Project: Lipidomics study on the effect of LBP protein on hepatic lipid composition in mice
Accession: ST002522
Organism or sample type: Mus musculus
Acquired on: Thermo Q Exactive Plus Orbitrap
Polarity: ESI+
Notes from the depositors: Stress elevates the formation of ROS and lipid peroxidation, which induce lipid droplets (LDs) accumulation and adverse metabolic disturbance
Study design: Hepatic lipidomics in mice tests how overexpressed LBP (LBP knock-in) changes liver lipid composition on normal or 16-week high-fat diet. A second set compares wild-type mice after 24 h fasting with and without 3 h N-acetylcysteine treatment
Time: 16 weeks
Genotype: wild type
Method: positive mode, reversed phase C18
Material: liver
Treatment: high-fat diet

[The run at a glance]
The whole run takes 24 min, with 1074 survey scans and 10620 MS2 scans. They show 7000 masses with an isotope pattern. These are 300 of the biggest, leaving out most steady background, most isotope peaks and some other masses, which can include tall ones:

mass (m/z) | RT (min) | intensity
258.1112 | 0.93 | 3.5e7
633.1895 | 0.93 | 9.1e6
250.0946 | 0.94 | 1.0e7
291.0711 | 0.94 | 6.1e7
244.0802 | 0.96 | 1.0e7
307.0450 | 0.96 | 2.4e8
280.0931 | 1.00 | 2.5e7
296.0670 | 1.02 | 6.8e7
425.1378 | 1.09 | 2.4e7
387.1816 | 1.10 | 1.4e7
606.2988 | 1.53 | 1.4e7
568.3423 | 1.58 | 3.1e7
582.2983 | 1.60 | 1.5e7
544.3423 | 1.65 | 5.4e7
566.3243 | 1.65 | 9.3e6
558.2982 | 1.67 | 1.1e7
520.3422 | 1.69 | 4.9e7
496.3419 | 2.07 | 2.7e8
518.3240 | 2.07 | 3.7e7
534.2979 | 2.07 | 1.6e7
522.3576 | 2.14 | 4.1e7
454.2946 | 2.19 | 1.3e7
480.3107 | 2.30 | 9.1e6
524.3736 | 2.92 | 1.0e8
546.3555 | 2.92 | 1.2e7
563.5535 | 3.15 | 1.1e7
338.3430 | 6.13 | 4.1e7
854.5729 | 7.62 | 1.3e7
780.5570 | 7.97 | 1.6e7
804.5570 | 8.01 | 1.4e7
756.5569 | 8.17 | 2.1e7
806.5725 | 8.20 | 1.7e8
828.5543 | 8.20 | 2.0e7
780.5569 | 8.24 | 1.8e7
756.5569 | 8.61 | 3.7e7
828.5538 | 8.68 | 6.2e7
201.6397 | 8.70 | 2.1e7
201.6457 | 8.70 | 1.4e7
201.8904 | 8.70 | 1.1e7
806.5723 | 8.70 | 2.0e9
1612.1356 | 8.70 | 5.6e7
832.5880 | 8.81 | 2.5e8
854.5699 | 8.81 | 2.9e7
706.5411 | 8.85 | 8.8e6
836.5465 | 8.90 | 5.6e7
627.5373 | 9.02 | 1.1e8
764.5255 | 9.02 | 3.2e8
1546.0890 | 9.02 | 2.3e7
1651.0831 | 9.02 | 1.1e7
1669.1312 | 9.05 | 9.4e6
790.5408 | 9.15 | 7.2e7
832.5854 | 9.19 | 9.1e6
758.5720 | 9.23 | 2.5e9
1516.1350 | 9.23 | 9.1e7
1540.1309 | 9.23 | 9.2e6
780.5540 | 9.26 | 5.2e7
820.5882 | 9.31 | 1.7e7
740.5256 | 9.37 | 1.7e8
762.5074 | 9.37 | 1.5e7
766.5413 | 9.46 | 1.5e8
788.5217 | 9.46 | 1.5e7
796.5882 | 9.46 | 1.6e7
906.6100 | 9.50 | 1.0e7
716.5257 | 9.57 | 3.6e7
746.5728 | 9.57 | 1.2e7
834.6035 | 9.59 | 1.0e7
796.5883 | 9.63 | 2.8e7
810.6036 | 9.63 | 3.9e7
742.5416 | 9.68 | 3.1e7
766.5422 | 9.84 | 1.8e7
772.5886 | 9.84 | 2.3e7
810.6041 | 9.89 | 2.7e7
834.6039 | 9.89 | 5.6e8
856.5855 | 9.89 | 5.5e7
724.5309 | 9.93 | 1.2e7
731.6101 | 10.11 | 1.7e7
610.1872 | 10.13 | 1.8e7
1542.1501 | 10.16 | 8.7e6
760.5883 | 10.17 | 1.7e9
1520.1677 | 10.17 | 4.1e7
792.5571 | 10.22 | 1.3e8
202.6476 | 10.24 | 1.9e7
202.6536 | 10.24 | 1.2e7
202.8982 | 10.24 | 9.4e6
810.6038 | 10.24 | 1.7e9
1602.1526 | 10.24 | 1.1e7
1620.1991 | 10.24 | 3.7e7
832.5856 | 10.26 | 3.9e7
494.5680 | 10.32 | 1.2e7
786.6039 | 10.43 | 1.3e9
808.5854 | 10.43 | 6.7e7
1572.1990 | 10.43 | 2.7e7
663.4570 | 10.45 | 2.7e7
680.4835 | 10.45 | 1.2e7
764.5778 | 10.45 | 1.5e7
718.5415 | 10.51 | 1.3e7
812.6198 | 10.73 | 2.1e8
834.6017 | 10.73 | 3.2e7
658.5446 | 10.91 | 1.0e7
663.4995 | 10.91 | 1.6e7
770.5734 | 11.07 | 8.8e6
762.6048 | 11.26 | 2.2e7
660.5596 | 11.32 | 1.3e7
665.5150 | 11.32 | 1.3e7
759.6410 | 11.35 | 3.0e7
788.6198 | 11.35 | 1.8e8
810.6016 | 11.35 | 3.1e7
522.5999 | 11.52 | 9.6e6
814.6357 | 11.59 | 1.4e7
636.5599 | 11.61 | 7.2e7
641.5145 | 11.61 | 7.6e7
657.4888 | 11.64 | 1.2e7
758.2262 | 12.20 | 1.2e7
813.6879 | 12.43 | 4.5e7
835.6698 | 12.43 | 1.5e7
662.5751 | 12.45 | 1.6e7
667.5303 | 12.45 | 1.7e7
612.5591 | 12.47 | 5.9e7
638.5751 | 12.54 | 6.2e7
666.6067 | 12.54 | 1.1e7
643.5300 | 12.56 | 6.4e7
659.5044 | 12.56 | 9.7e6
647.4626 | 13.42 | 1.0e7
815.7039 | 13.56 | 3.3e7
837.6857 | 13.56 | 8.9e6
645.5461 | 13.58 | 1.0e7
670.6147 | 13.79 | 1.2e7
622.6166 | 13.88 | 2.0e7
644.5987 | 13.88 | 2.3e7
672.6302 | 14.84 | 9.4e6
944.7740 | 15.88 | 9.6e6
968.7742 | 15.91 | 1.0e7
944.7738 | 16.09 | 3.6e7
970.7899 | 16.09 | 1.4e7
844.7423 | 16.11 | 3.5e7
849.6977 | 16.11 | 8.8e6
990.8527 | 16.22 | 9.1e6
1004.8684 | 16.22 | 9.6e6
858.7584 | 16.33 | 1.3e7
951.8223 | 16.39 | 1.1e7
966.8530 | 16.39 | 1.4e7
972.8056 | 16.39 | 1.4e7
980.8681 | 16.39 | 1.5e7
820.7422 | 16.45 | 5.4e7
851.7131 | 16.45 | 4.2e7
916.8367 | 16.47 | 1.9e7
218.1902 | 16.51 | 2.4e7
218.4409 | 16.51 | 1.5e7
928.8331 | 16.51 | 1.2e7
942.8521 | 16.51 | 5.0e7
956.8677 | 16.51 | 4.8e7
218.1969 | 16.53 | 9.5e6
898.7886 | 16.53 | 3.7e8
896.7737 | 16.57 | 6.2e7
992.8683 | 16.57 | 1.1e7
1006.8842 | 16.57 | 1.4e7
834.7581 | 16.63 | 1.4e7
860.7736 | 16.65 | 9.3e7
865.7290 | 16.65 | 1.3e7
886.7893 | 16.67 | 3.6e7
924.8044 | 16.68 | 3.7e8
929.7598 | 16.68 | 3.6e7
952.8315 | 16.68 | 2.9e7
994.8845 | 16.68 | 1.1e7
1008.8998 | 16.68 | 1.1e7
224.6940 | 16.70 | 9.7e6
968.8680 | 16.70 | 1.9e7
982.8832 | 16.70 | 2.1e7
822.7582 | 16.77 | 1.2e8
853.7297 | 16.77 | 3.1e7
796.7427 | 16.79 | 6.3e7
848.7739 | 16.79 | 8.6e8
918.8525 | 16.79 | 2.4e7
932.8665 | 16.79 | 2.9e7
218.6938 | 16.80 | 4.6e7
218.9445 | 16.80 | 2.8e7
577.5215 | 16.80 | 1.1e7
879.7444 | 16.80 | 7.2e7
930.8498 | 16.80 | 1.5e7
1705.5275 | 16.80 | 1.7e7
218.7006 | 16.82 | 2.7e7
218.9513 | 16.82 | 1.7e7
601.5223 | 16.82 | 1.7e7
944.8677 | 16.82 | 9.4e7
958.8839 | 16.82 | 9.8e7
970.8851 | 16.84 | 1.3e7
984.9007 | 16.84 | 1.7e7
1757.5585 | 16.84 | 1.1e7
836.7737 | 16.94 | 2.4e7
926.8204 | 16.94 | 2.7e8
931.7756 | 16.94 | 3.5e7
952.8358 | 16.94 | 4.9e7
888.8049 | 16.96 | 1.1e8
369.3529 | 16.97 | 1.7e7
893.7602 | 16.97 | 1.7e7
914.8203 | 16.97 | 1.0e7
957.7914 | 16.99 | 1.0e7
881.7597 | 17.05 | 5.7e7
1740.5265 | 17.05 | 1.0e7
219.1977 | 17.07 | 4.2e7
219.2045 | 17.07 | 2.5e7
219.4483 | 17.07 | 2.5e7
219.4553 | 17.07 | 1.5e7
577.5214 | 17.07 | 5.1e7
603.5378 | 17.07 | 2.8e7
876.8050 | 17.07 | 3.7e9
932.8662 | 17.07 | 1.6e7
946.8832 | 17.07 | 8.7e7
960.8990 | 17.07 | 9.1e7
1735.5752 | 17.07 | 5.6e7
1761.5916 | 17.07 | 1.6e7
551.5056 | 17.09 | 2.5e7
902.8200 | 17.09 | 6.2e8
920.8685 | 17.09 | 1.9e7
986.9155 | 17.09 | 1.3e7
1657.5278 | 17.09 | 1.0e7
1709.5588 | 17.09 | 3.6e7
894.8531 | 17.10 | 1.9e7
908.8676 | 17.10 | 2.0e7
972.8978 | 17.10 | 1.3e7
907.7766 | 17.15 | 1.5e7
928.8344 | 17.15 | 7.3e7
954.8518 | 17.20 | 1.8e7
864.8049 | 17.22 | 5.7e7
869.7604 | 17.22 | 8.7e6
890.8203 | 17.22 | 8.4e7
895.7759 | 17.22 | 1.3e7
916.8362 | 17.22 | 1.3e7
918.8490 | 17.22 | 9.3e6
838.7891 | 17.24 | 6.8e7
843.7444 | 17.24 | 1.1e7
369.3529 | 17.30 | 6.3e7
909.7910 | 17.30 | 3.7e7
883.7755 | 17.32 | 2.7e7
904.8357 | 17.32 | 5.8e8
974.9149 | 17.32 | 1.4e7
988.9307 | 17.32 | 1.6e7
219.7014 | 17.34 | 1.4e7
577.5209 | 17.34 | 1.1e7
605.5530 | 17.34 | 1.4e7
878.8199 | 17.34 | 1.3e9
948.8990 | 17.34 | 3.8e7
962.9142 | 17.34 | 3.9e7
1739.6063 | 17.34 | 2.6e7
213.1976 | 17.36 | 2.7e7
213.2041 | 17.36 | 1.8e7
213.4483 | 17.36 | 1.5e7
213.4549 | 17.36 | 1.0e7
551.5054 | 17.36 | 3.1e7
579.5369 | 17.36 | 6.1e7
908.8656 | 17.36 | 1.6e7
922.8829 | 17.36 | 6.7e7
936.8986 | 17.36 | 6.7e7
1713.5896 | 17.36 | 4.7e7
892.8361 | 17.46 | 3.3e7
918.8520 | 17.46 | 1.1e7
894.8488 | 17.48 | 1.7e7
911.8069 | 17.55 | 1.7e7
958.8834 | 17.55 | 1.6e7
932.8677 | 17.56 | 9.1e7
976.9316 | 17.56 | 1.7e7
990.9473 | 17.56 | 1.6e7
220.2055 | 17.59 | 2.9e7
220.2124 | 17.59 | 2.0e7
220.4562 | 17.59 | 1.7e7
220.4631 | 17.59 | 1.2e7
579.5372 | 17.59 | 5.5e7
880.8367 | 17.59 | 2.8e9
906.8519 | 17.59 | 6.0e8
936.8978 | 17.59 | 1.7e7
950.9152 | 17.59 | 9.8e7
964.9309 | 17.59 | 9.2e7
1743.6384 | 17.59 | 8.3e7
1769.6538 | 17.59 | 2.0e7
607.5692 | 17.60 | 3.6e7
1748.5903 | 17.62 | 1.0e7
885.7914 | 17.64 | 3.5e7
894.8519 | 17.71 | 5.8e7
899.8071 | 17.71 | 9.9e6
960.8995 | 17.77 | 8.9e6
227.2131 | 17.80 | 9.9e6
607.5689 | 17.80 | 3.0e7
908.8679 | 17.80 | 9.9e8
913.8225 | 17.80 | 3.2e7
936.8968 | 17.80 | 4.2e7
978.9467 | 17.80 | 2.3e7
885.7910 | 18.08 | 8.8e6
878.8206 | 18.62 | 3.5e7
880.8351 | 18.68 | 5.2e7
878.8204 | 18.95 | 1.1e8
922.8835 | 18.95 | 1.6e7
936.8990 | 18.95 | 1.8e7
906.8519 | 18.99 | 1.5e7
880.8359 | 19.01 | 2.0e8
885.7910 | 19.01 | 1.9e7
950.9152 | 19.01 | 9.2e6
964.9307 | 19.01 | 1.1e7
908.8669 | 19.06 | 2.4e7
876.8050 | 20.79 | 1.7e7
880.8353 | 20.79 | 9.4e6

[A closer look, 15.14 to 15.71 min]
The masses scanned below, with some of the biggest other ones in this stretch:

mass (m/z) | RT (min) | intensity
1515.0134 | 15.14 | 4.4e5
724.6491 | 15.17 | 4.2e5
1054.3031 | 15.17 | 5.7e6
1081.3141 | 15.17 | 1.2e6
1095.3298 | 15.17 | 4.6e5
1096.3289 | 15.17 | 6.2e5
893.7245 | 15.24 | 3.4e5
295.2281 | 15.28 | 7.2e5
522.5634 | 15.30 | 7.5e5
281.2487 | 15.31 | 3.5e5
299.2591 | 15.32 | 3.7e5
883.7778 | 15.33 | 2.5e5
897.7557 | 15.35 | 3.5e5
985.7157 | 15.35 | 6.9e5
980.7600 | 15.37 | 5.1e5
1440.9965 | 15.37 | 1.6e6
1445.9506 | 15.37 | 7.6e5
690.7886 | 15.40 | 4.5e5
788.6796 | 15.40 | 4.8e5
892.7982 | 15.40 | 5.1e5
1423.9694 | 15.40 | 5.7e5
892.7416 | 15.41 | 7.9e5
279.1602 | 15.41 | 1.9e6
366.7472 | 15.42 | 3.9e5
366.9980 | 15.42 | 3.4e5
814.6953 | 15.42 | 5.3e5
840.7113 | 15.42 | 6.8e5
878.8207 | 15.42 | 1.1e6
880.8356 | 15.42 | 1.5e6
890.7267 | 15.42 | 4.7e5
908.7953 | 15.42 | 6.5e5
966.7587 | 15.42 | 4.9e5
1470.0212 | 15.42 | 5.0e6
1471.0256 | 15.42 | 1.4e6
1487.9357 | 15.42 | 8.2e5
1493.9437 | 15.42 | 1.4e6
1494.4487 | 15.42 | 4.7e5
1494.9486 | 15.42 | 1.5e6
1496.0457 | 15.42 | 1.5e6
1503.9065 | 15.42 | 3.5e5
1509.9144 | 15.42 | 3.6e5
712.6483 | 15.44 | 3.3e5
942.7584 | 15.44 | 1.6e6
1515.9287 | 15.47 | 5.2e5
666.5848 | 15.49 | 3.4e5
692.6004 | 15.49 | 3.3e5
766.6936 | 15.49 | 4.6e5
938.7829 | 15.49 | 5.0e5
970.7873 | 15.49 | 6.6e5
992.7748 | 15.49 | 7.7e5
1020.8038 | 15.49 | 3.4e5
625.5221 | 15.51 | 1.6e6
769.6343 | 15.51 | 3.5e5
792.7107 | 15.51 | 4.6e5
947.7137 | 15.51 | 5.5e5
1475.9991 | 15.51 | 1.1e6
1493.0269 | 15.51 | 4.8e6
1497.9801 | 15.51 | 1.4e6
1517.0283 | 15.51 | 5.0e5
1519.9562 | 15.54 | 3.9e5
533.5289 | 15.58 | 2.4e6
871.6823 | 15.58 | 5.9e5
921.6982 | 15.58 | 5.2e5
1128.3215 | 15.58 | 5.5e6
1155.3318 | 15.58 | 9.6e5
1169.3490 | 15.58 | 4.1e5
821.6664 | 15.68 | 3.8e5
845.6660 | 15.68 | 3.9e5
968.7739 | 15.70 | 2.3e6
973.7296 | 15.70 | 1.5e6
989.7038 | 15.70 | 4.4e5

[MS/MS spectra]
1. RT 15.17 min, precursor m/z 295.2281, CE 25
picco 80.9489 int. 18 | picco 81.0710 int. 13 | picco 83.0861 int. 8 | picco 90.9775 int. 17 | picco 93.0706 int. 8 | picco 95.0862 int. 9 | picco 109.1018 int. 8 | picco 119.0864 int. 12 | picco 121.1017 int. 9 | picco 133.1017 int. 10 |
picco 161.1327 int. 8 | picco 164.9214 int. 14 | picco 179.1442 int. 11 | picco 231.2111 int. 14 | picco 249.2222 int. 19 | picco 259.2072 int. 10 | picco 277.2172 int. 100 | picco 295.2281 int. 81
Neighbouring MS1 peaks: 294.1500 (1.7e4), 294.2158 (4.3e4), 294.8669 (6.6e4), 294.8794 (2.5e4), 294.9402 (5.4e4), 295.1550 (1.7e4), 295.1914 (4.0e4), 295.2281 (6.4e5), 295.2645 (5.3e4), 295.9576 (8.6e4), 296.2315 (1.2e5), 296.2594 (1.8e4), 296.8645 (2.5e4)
Ion formula C18H31O3+; adduct and structure open.

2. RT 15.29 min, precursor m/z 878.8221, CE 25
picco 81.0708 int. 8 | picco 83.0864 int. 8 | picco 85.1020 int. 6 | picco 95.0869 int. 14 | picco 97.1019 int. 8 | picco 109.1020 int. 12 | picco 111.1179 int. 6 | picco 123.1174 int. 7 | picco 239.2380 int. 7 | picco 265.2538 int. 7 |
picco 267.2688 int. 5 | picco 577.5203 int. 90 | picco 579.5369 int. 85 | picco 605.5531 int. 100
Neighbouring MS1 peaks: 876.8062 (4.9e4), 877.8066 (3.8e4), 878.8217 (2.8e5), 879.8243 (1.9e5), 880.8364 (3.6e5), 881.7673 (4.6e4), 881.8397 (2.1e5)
triacylglycerol; TG 52:1; C55H104O6; [M+NH4]+.

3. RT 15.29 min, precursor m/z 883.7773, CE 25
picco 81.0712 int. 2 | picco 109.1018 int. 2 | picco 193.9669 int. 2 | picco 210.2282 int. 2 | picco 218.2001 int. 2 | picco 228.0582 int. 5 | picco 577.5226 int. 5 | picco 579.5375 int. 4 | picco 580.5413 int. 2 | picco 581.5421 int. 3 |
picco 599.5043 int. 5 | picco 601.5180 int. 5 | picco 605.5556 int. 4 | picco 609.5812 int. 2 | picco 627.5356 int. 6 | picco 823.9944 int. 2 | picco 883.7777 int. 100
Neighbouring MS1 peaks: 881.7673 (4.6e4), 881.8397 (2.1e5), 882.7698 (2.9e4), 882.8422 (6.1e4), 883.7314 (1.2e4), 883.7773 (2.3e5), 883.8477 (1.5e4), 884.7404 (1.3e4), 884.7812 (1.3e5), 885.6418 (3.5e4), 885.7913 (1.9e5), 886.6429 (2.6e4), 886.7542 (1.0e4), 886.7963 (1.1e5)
Ion formula probably C55H104NaO6+.

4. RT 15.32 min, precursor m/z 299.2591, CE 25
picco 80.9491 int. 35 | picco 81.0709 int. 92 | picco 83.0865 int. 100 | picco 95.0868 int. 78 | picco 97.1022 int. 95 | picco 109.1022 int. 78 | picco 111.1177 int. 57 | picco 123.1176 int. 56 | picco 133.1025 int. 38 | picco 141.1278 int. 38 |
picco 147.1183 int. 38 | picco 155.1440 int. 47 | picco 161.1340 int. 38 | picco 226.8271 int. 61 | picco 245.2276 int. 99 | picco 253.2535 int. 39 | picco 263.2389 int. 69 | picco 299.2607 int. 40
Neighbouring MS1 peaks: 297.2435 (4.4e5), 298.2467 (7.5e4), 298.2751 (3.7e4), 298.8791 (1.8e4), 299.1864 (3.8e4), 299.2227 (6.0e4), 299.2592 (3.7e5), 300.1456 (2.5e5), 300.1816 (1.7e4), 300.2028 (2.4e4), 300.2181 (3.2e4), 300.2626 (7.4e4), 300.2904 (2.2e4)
Peaks explained: 245.2276 C18H29+, 97.1022 C7H13+, 83.0865 C6H11+. Ion formula C18H35O3+; adduct and structure open. Estimated probability 1.00.

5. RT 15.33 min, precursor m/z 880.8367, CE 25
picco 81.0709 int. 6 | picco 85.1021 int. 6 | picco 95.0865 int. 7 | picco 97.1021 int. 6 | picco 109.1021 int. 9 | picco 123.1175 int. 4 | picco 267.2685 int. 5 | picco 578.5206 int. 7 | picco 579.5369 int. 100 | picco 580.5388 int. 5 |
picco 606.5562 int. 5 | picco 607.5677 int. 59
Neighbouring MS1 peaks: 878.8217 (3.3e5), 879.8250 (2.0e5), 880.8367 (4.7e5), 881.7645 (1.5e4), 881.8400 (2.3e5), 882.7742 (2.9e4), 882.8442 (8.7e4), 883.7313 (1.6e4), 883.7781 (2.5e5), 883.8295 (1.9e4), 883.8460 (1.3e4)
Level 3: TG 52:0 | C55H106O6 | [M+NH4]+. Only the total of carbons and double bonds is known.

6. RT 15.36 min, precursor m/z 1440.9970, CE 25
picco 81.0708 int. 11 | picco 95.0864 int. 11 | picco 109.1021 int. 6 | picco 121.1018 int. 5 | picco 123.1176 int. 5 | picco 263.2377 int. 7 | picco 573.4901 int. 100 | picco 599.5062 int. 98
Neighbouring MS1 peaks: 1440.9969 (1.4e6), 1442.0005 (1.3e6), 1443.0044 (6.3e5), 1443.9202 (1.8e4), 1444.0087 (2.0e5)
Ion formula probably C79H144NO17P2+. Some main peaks are unassigned, so the spectrum may be mixed.

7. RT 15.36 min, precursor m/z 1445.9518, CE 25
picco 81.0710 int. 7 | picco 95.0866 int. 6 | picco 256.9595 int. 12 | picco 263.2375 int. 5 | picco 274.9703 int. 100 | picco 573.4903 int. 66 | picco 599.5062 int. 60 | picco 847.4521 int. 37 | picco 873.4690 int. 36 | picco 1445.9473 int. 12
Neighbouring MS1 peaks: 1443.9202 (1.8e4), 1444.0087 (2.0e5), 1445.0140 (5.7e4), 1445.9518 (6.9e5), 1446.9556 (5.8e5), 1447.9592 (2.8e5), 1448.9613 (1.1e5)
Comes out with scan 6, and together they fit one molecule, C79H140O17P2, as [M+NH4]+ there and [M+Na]+ here. The ion is then C79H140NaO17P2+.

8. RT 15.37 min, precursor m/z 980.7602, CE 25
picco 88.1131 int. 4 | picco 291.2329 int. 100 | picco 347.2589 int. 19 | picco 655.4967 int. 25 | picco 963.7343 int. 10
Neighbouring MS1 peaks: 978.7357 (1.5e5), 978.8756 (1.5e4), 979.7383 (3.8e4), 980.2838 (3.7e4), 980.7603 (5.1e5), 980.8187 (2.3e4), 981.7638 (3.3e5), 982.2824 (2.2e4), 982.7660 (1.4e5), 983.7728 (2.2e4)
Ion formula probably C60H102NO9+.

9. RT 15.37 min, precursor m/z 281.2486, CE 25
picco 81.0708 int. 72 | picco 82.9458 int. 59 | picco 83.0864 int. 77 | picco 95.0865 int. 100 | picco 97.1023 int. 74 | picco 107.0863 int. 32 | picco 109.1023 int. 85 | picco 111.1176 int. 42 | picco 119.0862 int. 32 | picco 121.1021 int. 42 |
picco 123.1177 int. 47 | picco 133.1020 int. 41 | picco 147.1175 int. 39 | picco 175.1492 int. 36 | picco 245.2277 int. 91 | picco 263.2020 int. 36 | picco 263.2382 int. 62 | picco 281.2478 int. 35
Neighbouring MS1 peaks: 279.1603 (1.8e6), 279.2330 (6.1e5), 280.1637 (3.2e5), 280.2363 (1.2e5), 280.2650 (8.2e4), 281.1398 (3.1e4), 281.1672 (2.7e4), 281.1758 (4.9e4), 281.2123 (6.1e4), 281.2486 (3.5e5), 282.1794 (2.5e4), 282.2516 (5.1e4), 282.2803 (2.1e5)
Ion formula C18H33O2+; adduct and structure open. Estimated probability 1.00.

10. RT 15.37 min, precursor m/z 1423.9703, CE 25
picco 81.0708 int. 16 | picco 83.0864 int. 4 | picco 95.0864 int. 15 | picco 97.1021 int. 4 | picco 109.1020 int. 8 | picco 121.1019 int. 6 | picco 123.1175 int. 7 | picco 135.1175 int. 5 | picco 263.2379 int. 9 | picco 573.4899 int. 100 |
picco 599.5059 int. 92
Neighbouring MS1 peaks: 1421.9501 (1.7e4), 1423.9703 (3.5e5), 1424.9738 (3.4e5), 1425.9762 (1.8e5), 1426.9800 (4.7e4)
Comes out with scan 6, and the two masses fit one molecule, C79H140O17P2, as [M+NH4]+ there and [M+H]+ here. So this ion is probably C79H141O17P2+.

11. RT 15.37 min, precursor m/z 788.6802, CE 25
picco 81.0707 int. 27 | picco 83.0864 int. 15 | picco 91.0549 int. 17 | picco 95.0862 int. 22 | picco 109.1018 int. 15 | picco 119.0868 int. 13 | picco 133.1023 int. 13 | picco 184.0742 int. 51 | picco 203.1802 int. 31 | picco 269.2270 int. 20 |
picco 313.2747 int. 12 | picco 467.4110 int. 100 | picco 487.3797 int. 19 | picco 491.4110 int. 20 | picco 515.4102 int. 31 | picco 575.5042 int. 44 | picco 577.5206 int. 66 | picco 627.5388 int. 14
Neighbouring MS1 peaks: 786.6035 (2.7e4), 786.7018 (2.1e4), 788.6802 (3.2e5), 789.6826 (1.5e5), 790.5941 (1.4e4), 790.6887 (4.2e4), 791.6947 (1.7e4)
Peaks explained: 203.1802 C15H23+, 95.0862 C7H11+, 81.0707 C6H9+. Lipid: TG 46:4 (C49H86O6, [M+NH4]+). Sum composition; the individual chains are not resolved.

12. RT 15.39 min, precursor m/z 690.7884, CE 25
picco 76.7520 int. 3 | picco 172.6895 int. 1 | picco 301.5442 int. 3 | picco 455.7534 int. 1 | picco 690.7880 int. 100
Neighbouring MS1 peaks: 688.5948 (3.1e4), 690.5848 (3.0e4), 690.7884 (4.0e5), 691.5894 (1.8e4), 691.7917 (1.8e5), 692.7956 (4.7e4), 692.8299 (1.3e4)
Ion formula probably C48H100N+. A better scan would help confirm this.

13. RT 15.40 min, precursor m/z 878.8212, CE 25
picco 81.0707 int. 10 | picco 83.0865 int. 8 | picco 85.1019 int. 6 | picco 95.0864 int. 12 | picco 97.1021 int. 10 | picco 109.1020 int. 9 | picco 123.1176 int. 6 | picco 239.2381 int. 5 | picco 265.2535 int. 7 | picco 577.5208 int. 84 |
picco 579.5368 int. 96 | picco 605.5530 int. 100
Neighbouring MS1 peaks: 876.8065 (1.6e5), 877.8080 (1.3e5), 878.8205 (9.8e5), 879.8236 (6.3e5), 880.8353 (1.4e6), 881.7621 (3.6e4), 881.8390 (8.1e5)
Assigned product ions: 109.1020 C8H13+, 97.1021 C7H13+, 95.0864 C7H11+, 81.0707 C6H9+. Level 3: TG 52:1 | C55H104O6 | [M+NH4]+. Only the total of carbons and double bonds is known.

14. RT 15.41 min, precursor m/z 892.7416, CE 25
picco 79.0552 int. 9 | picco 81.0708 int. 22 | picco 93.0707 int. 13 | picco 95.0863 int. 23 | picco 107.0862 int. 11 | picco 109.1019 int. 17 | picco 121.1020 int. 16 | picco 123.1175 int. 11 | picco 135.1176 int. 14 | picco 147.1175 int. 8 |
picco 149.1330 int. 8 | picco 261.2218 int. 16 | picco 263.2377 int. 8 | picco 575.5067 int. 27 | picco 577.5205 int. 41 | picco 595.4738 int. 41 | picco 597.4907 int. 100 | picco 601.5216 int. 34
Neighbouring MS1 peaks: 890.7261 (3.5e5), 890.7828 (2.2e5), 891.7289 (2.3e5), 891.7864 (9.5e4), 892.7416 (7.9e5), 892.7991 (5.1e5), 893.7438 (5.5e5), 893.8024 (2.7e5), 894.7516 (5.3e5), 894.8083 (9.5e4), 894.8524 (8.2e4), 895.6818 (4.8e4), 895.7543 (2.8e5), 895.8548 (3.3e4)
[M+NH4]+ of TG 54:8, C57H94O6 (rule-based lipid annotation). Only the total of carbons and double bonds is known.

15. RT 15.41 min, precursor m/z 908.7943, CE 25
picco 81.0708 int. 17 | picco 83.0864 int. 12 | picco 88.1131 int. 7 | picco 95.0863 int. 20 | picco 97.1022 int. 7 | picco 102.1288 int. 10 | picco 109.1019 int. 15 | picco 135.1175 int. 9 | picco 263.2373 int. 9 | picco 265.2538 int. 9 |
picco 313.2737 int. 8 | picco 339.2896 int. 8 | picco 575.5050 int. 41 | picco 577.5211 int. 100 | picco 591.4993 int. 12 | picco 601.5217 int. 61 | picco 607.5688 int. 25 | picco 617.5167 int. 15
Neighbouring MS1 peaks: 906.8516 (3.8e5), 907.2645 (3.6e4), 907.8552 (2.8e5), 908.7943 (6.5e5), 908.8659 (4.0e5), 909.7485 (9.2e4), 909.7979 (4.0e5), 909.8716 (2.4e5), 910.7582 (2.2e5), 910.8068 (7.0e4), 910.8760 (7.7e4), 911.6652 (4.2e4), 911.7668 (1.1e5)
Assigned product ions: 607.5688 C39H75O4+, 95.0863 C7H11+. Ion formula C55H106NO8+; adduct and structure open.

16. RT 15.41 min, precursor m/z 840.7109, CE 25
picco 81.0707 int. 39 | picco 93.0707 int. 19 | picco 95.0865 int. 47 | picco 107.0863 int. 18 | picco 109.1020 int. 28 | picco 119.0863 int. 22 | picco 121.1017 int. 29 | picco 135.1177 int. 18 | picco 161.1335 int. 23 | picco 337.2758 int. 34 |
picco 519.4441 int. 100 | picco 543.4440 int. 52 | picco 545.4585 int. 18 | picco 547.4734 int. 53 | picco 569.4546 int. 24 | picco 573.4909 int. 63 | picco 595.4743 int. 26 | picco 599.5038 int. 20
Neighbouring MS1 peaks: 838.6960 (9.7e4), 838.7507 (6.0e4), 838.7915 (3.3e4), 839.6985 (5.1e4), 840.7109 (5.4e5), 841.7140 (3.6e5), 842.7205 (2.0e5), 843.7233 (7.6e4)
Assigned product ions: 573.4909 C37H65O4+, 543.4440 C35H59O4+, 519.4441 C33H59O4+, 337.2758 C21H37O3+, 95.0865 C7H11+, 81.0707 C6H9+. Lipid: TG 50:6 (C53H90O6, [M+NH4]+).

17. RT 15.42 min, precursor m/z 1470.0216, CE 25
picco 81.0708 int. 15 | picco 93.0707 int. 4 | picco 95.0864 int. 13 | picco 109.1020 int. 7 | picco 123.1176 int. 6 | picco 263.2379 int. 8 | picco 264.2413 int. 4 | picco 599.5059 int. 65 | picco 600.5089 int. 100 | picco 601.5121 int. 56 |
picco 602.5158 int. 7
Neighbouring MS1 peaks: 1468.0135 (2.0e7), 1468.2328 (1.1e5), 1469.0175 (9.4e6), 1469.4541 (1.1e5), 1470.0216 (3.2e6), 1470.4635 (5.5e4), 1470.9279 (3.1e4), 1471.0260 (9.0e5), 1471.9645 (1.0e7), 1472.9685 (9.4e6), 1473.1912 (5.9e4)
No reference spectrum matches. Formula: undetermined. By mass alone: 123.1176 C9H15+, 109.1020 C8H13+, 95.0864 C7H11+, 81.0708 C6H9+.

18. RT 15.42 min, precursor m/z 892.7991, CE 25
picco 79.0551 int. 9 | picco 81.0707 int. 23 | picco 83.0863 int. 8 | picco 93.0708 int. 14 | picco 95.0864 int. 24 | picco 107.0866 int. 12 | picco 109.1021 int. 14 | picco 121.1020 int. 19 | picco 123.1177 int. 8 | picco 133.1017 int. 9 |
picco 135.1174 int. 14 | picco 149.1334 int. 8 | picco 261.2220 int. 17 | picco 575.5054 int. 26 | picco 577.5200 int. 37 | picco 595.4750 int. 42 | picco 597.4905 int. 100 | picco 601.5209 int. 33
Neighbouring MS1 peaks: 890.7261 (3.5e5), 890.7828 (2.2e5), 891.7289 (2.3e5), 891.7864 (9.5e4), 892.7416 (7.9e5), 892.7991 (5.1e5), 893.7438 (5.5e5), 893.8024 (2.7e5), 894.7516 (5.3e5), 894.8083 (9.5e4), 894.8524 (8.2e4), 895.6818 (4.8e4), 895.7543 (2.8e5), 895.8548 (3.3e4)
Ion formula C55H106NO7+; adduct and structure open. The spectrum may be mixed.

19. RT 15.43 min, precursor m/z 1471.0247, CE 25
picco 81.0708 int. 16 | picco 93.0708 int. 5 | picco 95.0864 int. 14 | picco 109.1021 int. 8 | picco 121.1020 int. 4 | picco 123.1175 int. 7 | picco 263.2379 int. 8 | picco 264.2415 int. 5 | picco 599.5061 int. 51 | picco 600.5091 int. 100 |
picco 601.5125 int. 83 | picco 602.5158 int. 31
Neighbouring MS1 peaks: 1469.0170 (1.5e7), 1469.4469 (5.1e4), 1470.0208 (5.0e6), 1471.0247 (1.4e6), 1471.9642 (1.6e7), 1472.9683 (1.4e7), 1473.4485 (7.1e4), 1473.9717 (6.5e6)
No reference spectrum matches. Formula: undetermined. By mass alone: 123.1175 C9H15+, 109.1021 C8H13+, 95.0864 C7H11+, 81.0708 C6H9+.

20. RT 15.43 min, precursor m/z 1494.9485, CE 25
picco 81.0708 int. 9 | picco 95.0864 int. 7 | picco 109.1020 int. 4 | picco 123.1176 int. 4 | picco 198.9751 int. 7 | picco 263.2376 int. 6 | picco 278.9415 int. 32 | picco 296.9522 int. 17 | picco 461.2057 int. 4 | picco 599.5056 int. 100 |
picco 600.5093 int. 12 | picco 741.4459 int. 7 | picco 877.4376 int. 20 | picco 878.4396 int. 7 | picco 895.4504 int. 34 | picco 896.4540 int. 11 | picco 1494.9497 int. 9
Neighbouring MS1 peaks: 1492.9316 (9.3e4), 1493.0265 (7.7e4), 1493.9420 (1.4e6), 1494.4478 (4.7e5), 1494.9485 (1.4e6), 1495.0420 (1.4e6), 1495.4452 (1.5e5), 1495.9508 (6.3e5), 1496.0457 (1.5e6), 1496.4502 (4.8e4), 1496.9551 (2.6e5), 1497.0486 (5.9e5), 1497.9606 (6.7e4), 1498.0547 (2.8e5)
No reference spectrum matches. Formula: undetermined. By mass alone: 95.0864 C7H11+, 81.0708 C6H9+. The spectrum may be mixed.

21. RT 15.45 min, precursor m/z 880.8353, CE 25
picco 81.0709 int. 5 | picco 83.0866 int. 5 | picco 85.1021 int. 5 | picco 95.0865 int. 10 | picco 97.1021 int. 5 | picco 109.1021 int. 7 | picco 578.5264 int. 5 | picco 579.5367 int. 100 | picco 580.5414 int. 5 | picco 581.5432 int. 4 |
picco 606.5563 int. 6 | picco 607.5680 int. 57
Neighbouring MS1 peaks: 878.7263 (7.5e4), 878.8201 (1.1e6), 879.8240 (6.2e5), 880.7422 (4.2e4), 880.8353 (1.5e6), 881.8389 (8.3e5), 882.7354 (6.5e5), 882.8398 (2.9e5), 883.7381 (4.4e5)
[M+NH4]+ of TG 52:0, C55H106O6 (rule-based lipid annotation). Sum composition; the individual chains are not resolved.

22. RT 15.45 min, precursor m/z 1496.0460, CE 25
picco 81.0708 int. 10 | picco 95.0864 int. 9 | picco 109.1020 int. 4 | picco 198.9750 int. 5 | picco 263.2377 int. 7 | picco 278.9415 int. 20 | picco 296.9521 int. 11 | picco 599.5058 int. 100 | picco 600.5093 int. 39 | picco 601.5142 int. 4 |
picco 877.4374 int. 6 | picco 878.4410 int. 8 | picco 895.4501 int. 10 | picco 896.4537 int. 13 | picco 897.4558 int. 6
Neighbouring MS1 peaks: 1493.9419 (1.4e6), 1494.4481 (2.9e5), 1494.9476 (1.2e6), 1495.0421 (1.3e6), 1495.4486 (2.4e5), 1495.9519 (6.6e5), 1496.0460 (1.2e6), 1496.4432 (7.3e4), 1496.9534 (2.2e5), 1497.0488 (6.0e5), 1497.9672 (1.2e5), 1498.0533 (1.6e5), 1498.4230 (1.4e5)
Ion formula probably C83H150NO17P2+. What was isolated is the M+1 isotope of that ion.

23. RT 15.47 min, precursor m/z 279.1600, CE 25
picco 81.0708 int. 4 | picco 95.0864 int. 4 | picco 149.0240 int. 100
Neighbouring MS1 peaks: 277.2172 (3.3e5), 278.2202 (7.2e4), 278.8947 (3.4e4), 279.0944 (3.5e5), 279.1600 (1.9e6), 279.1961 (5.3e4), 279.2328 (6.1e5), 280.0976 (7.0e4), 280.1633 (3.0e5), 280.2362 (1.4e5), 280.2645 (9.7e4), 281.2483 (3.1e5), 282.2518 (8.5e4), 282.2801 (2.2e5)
Ion formula C16H23O4+; adduct and structure open. Estimated probability 1.00.

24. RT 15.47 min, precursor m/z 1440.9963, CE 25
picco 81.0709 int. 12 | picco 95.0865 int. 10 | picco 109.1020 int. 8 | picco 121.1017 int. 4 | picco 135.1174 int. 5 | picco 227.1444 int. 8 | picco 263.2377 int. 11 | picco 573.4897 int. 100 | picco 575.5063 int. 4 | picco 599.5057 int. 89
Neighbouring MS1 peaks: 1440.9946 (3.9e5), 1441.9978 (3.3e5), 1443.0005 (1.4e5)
Assigned ions: 109.1020 C8H13+, 95.0865 C7H11+, 81.0709 C6H9+. Ion formula probably C79H144NO17P2+. Some main peaks are unassigned, so the spectrum may be mixed.

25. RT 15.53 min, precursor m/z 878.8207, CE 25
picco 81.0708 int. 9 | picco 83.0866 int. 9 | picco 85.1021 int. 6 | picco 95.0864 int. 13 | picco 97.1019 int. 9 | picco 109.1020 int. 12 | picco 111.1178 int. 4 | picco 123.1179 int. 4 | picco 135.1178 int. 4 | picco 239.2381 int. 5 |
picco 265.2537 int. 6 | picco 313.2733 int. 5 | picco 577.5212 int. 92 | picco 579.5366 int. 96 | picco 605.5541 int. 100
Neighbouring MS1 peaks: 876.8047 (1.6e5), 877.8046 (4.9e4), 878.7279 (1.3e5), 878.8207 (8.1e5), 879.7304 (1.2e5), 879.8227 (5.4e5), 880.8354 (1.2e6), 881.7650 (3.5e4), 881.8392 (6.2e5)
Level 3: TG 52:1 | C55H104O6 | [M+NH4]+.

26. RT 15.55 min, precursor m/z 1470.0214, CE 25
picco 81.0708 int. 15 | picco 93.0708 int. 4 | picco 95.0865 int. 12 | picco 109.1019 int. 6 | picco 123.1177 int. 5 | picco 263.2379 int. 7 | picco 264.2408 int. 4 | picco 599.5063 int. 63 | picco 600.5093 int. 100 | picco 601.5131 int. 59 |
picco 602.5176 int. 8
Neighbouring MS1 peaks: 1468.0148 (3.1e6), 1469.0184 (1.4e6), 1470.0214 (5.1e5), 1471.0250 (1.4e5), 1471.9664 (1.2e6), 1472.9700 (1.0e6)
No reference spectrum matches. Formula: undetermined. By mass alone: 123.1177 C9H15+, 109.1019 C8H13+, 95.0865 C7H11+, 81.0708 C6H9+.

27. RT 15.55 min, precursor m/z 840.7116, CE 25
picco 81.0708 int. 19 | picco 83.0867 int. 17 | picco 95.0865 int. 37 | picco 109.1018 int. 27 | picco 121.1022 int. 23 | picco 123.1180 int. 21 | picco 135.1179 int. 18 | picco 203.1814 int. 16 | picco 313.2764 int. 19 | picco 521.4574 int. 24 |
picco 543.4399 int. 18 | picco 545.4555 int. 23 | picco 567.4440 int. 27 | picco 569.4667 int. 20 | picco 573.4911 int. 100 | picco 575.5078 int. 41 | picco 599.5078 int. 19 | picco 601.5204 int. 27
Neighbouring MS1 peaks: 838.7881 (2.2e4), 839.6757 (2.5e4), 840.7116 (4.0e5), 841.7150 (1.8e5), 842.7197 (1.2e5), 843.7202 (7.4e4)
Fragment formulas: 575.5078 C37H67O4+, 573.4911 C37H65O4+, 567.4440 C37H59O4+, 121.1022 C9H13+, 109.1018 C8H13+, 95.0865 C7H11+. Ion C53H94NO6+, likely [M+NH4]+ of C53H90O6; structure open. Estimated probability 0.94.

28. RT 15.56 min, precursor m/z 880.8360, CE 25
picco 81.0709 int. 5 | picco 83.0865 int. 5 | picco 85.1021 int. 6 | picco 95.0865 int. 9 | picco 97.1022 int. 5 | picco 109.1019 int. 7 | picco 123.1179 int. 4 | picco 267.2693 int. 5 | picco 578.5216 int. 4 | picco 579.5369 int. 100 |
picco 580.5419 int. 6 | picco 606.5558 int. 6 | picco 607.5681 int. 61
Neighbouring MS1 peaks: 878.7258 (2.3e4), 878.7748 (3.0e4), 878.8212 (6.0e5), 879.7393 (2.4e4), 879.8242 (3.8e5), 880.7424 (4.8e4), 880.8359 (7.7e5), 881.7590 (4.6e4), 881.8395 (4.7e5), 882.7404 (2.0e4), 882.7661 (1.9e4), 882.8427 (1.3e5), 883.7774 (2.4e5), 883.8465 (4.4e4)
Peaks explained: 109.1019 C8H13+, 95.0865 C7H11+, 85.1021 C6H13+. [M+NH4]+ of TG 52:0, C55H106O6 (rule-based lipid annotation). Sum composition; the individual chains are not resolved.

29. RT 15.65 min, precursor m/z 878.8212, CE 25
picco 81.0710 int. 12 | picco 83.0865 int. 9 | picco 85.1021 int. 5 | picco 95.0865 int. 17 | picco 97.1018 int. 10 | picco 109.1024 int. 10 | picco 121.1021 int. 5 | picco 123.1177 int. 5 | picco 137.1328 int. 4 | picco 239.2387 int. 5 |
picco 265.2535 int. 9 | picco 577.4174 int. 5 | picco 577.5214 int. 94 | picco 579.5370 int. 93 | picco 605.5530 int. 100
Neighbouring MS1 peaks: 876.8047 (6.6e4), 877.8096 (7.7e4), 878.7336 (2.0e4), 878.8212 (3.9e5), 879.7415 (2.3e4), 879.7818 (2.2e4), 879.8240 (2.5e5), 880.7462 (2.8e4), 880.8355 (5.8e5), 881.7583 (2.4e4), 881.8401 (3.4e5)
Level 3: TG 52:1 | C55H104O6 | [M+NH4]+. Only the total of carbons and double bonds is known.

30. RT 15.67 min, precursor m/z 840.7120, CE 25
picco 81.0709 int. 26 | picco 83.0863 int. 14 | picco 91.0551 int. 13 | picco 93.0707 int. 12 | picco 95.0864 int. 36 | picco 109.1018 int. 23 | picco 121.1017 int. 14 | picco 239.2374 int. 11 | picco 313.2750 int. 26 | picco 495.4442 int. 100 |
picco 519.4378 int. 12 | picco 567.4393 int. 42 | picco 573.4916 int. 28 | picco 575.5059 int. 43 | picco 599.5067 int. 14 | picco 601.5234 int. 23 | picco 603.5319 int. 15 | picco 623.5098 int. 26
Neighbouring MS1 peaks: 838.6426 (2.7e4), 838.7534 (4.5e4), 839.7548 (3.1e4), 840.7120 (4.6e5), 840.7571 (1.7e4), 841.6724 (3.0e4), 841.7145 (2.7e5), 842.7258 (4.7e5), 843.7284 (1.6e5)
Ion C53H94NO6+, likely [M+NH4]+ of C53H90O6; structure open. Estimated probability 0.97.

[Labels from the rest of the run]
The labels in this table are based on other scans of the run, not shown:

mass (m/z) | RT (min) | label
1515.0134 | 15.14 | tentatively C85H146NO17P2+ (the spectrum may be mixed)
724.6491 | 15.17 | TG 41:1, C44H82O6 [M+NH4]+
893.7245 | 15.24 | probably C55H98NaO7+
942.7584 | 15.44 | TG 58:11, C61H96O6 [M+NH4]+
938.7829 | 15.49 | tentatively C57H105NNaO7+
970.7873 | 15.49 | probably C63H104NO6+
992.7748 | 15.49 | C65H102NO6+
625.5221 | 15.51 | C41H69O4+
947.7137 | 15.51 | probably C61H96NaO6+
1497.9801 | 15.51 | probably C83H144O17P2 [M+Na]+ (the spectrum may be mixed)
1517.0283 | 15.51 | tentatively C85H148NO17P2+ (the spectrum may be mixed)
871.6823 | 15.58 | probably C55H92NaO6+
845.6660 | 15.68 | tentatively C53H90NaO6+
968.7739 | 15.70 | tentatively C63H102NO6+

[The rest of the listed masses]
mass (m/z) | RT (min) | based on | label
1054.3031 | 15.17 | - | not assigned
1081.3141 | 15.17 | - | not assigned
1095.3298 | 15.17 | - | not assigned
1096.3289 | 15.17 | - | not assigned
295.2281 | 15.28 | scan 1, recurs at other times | probably C18H31O3+ (perhaps background, or a peak's tail)
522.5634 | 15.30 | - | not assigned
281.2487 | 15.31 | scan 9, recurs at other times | C18H33O2+ (perhaps background, or a peak's tail)
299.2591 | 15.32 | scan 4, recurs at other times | C18H35O3+ (perhaps background, or a peak's tail)
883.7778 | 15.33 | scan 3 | tentatively C55H104NaO6+
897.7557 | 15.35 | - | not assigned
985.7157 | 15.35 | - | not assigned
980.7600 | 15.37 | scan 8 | tentatively C60H102NO9+
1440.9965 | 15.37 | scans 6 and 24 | tentatively C79H144NO17P2+ (the spectrum may be mixed), which with 1423.9694 and 1445.9506 fits [M+NH4]+ of C79H140O17P2
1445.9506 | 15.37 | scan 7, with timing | probably [M+Na]+ of the molecule that gives 1440.9965 (tentatively C79H140O17P2)
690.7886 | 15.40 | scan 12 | tentatively C48H100N+
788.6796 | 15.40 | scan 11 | TG 46:4, C49H86O6 [M+NH4]+
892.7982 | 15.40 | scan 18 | probably C55H106NO7+ (the spectrum may be mixed)
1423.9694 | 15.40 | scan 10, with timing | probably [M+H]+ of the molecule that gives 1440.9965 (tentatively C79H140O17P2)
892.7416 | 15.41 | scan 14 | TG 54:8, C57H94O6 [M+NH4]+
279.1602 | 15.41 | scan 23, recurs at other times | C16H23O4+ (perhaps background, or a peak's tail)
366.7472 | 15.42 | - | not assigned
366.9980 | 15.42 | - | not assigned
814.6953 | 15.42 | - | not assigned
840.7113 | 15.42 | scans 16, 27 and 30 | TG 50:6, C53H90O6 [M+NH4]+
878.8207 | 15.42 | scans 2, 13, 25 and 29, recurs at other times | TG 52:1, C55H104O6 [M+NH4]+ (perhaps background, or a peak's tail)
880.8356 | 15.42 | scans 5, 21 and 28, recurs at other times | TG 52:0, C55H106O6 [M+NH4]+ (perhaps background, or a peak's tail)
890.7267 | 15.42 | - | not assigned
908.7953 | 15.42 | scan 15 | probably C55H106NO8+
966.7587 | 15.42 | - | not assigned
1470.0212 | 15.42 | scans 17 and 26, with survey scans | probably an isotope peak of 1467.0105
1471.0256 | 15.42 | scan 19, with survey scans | probably an isotope peak of 1467.0105
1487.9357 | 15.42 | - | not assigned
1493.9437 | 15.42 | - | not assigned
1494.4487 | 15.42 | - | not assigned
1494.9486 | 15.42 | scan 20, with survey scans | probably an isotope peak of 1493.9437
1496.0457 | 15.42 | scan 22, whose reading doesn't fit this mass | not assigned
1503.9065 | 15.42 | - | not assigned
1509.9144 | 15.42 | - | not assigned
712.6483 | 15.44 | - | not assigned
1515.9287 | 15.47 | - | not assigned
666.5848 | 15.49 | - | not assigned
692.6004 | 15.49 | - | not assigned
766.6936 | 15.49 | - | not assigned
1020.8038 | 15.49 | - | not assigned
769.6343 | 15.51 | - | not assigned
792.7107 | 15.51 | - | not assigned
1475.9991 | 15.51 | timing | probably [M+H]+ of the molecule that gives 1497.9801 (C83H144O17P2)
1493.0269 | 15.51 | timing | probably [M+NH4]+ of the molecule that gives 1497.9801 (C83H144O17P2)
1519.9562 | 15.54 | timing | probably [M+2Na-H]+ of the molecule that gives 1497.9801 (C83H144O17P2)
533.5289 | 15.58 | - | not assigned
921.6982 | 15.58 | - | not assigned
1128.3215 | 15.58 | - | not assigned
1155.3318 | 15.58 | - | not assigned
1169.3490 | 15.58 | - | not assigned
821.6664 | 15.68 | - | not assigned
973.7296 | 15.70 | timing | probably [M+Na]+ of the molecule that gives 968.7739 (tentatively C63H98O6)
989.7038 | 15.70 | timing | probably [M+K]+ of the molecule that gives 968.7739 (tentatively C63H98O6)

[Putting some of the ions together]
- At 15.37 min, 3 masses probably come from one molecule, C79H140O17P2: 1440.9965 [M+NH4]+, 1423.9694 [M+H]+ and 1445.9506 [M+Na]+.
- At 15.51 min, 4 masses probably come from one molecule, C83H144O17P2: 1497.9801 [M+Na]+, 1475.9991 [M+H]+, 1493.0269 [M+NH4]+ and 1519.9562 [M+2Na-H]+.
- At 15.70 min, 3 masses probably come from one molecule, C63H98O6: 968.7739 [M+NH4]+, 973.7296 [M+Na]+ and 989.7038 [M+K]+.